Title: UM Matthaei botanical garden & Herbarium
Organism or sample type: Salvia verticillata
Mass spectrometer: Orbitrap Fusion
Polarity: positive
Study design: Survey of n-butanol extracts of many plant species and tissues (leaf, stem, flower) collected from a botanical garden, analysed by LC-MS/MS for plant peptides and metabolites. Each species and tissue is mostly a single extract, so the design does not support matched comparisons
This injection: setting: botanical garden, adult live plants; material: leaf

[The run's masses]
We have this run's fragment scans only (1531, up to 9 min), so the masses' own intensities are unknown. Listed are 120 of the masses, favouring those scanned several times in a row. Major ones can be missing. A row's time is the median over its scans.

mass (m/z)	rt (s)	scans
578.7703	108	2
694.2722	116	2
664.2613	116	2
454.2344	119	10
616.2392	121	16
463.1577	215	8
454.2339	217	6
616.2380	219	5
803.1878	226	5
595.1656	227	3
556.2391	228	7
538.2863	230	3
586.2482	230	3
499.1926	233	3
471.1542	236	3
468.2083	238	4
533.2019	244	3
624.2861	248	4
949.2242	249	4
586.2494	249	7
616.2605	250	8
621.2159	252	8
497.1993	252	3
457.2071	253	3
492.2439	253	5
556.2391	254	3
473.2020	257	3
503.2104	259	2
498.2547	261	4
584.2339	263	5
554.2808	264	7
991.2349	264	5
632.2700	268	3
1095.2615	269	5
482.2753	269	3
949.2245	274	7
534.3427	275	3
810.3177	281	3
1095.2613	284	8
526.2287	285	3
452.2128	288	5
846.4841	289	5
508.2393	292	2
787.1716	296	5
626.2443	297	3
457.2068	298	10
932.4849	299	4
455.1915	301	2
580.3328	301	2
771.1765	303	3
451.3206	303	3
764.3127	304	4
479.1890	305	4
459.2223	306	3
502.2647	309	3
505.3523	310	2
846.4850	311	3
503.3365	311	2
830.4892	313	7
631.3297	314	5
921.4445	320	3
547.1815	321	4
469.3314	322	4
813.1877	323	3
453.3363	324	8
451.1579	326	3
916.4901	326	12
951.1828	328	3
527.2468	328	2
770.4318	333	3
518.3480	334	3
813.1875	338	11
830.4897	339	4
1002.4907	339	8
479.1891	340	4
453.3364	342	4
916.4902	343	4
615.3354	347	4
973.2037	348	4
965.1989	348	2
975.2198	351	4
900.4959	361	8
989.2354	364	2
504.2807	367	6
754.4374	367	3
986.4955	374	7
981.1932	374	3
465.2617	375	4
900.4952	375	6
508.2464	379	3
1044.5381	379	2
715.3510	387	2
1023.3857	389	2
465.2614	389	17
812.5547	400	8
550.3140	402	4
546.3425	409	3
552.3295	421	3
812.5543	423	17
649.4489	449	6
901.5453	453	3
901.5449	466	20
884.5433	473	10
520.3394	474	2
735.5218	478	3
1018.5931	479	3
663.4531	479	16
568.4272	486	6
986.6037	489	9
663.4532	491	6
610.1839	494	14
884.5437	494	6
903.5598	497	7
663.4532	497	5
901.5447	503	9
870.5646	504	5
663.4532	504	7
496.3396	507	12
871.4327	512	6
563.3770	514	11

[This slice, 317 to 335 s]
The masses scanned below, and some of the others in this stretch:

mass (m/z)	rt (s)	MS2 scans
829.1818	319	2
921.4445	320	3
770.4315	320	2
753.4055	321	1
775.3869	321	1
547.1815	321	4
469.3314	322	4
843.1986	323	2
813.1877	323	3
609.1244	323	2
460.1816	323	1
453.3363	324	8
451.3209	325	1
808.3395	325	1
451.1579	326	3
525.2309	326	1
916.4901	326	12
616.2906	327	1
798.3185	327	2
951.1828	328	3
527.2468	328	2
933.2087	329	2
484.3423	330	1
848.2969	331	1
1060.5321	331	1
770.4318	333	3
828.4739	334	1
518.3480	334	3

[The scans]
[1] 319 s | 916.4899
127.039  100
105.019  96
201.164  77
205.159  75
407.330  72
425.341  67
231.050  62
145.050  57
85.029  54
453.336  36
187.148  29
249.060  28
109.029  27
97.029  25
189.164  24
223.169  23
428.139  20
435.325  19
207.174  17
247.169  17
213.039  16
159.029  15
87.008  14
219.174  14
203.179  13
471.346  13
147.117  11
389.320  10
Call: Assigned ions: 425.341 C29H45O2+, 407.330 C29H43O+, 205.159 C14H21O+, 201.164 C15H21+, 127.039 C6H7O3+, 105.019 C3H5O4+. The ion is C45H74NO18+. Estimated probability 0.99.

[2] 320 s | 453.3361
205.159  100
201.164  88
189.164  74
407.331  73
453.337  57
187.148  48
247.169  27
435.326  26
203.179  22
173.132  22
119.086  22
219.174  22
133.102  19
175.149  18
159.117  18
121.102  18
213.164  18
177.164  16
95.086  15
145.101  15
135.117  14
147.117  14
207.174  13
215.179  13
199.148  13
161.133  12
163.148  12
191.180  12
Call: The ion is C30H45O3+. Estimated probability 1.00. Likely class: Prenol lipids.

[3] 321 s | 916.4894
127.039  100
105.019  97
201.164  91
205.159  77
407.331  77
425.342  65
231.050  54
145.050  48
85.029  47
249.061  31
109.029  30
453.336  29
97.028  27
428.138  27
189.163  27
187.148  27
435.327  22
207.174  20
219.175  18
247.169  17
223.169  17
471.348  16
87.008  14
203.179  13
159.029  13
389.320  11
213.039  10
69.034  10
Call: Likely formula C45H70O18 ([M+NH4]+, ion C45H74NO18+). Estimated probability 0.98.

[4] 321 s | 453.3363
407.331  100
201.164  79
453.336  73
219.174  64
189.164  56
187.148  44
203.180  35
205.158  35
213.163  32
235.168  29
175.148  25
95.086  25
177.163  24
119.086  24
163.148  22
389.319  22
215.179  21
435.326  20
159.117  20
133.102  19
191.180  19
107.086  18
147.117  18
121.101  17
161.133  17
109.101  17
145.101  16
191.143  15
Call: The ion is C30H45O3+. Estimated probability 1.00. Likely class: Prenol lipids.

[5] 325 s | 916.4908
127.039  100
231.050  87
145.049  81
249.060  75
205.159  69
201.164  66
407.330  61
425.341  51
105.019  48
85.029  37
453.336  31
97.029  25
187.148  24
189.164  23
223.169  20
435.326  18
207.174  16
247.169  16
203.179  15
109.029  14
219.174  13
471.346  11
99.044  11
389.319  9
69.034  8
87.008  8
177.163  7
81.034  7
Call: Likely formula C45H70O18 ([M+NH4]+, ion C45H74NO18+). Estimated probability 0.99.

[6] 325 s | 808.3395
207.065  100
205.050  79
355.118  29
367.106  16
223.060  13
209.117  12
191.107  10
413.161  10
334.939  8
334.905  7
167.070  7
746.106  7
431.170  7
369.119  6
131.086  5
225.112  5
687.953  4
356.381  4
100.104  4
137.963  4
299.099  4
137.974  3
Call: [M+NH4]+ of C39H50O17; a weak lead is COc1cc(C=CC(=O)OCC2OC(OCC(Cc3cc(OC)c(O)c(OC)c3)C(CO)Cc3cc(OC)c(O)c(OC)c3)C(O)C(O)C2O)cc(OC)c1O or something close to it. Estimated probability 0.51. Likely class: Lignan glycosides.
Structure candidates for C39H50O17 [M+NH4]+, most likely first:
COc1cc(C=CC(=O)OCC2OC(OCC(Cc3cc(OC)c(O)c(OC)c3)C(CO)Cc3cc(OC)c(O)c(OC)c3)C(O)C(O)C2O)cc(OC)c1O (0.36)
not listed (0.64)

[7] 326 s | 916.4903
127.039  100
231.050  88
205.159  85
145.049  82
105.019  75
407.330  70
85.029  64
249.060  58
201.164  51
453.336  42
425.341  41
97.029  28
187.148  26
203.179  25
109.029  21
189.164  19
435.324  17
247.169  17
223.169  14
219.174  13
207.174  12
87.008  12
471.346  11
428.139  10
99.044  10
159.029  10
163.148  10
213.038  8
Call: Peaks explained: 231.050 C9H11O7+, 205.159 C14H21O+, 145.049 C6H9O4+, 127.039 C6H7O3+. Likely formula C45H70O18 ([M+NH4]+, ion C45H74NO18+). Estimated probability 0.99.

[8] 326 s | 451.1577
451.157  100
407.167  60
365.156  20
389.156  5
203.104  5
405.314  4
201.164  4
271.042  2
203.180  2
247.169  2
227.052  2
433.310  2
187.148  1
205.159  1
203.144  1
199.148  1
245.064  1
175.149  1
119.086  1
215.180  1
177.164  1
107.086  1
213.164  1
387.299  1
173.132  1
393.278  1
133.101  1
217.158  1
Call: Likely formula C20H28O10 ([M+Na]+, ion C20H28NaO10+). Estimated probability 0.94.

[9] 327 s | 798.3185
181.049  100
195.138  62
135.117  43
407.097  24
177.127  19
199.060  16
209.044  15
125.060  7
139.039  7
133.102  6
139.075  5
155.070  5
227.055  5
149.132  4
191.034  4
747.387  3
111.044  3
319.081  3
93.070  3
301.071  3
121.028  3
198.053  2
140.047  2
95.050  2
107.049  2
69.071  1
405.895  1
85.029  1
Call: Low-mass fragments fit 139.039 C7H7O3+, 135.117 C10H15+, 133.102 C10H13+, 125.060 C7H9O2+.

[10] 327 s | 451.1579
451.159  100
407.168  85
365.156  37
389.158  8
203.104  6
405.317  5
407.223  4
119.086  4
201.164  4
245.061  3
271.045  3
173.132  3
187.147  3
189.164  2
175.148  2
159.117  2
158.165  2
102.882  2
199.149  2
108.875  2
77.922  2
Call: Likely formula C20H28O10 ([M+Na]+, ion C20H28NaO10+). Estimated probability 0.95.

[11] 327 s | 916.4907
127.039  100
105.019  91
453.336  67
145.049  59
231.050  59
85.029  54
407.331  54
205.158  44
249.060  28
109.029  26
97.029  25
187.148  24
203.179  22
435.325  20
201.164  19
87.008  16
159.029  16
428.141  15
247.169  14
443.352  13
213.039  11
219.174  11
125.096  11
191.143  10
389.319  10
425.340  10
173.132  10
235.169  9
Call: Peaks explained: 453.336 C30H45O3+, 127.039 C6H7O3+, 105.019 C3H5O4+. Likely formula C45H70O18 ([M+NH4]+, ion C45H74NO18+). Estimated probability 0.99.

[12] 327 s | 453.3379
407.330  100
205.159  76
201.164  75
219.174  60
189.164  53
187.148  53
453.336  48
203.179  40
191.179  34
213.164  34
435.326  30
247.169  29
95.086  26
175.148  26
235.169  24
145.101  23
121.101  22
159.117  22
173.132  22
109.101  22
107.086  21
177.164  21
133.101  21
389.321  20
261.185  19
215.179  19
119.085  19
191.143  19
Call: The ion is C30H45O3+. Estimated probability 1.00. Likely class: Prenol lipids.

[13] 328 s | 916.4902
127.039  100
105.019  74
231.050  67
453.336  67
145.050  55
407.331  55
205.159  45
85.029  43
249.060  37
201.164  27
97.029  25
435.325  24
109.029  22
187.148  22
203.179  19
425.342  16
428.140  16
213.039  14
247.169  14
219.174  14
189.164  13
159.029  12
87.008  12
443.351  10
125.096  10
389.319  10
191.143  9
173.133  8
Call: Likely formula C45H70O18 ([M+NH4]+, ion C45H74NO18+). Estimated probability 0.99.

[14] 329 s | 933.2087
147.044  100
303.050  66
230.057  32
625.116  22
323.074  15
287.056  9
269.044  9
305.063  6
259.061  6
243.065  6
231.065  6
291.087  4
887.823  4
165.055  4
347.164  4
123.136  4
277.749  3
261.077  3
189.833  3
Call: Fragment formulas: 625.116 C30H25O15+, 303.050 C15H11O7+, 147.044 C9H7O2+. Likely formula C45H40O22 ([M+H]+, ion C45H41O22+). Estimated probability 0.73. Likely class: Flavonoids.

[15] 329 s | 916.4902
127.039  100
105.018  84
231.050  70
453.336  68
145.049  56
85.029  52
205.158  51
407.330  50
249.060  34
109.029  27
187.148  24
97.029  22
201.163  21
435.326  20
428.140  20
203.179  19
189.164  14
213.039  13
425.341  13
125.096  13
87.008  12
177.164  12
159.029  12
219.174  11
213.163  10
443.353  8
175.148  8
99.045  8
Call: Likely formula C45H70O18 ([M+NH4]+, ion C45H74NO18+). Estimated probability 0.99.

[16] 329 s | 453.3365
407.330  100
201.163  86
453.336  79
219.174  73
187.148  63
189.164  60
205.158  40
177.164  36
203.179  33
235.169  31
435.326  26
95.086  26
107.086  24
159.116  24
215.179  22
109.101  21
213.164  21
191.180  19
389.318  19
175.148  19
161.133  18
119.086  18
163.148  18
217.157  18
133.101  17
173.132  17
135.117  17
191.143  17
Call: The ion is C30H45O3+. Estimated probability 1.00. Likely class: Prenol lipids.

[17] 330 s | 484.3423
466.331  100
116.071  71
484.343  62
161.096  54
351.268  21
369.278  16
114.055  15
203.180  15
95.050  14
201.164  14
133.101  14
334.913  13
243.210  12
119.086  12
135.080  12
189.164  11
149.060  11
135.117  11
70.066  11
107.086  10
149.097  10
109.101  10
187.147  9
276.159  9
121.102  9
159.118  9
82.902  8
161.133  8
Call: The ion is C30H46NO4+. Estimated probability 0.99.

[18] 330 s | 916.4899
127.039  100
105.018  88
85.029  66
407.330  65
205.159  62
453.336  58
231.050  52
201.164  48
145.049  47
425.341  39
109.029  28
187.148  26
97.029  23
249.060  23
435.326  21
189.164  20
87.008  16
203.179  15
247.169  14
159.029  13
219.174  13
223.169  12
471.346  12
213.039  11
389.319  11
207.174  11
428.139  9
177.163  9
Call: Likely formula C45H70O18 ([M+NH4]+, ion C45H74NO18+). Estimated probability 0.99.

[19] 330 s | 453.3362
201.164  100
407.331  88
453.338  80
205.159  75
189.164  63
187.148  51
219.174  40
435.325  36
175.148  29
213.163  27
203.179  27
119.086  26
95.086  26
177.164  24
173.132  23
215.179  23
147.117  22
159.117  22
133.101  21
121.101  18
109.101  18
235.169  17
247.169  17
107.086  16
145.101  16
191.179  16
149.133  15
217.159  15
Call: Fragment formulas: 407.331 C29H43O+, 219.174 C15H23O+, 205.159 C14H21O+, 201.164 C15H21+, 189.164 C14H21+, 187.148 C14H19+. The ion is C30H45O3+. Estimated probability 1.00. Likely class: Prenol lipids.

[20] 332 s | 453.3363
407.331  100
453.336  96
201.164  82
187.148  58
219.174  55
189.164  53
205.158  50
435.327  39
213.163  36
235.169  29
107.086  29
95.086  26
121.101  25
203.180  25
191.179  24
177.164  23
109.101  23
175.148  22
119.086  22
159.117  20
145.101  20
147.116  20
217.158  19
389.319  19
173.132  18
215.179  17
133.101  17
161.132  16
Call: Assigned product ions: 407.331 C29H43O+, 201.164 C15H21+. The ion is C30H45O3+. Estimated probability 1.00.

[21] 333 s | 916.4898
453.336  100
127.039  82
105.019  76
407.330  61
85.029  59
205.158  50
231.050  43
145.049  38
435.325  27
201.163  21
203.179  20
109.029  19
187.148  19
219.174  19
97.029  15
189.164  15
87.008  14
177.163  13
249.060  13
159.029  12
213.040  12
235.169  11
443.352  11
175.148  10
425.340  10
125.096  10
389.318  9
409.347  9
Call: Assigned ions: 453.336 C30H45O3+, 407.330 C29H43O+, 127.039 C6H7O3+, 105.019 C3H5O4+. Likely formula C45H70O18 ([M+NH4]+, ion C45H74NO18+). Estimated probability 0.99.

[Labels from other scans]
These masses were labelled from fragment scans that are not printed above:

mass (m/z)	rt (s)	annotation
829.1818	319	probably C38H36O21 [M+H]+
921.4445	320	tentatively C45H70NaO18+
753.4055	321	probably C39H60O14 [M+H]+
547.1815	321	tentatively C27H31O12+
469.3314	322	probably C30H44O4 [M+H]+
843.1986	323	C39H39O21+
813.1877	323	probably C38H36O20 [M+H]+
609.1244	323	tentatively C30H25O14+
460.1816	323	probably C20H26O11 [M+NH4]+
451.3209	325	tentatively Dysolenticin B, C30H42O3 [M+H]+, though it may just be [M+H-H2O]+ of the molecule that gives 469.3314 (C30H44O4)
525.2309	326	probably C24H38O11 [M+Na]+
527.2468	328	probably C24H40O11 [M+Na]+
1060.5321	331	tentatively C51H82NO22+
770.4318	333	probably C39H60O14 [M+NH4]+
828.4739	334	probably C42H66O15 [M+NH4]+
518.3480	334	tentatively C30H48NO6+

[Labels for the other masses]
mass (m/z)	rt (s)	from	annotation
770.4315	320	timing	probably [M+NH4]+ of the molecule that gives 753.4055 (C39H60O14)
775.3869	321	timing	probably [M+Na]+ of the molecule that gives 753.4055 (C39H60O14)
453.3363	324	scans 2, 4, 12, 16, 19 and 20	C30H45O3+
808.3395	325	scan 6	tentatively COc1cc(C=CC(=O)OCC2OC(OCC(Cc3cc(OC)c(O)c(OC)c3)C(CO)Cc3cc(OC)c(O)c(OC)c3)C(O)C(O)C2O)cc(OC)c1O or an isomer, C39H50O17 [M+NH4]+
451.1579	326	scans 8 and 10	probably C20H28O10 [M+Na]+
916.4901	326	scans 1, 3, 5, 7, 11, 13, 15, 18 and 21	probably C45H70O18 [M+NH4]+
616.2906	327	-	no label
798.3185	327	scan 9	no label
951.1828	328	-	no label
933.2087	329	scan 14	probably C45H40O22 [M+H]+
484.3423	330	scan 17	C30H46NO4+
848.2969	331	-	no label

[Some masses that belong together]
- At 321 s, 3 masses probably come from one molecule, C39H60O14: 753.4055 [M+H]+, 775.3869 [M+Na]+ and 770.4315 [M+NH4]+.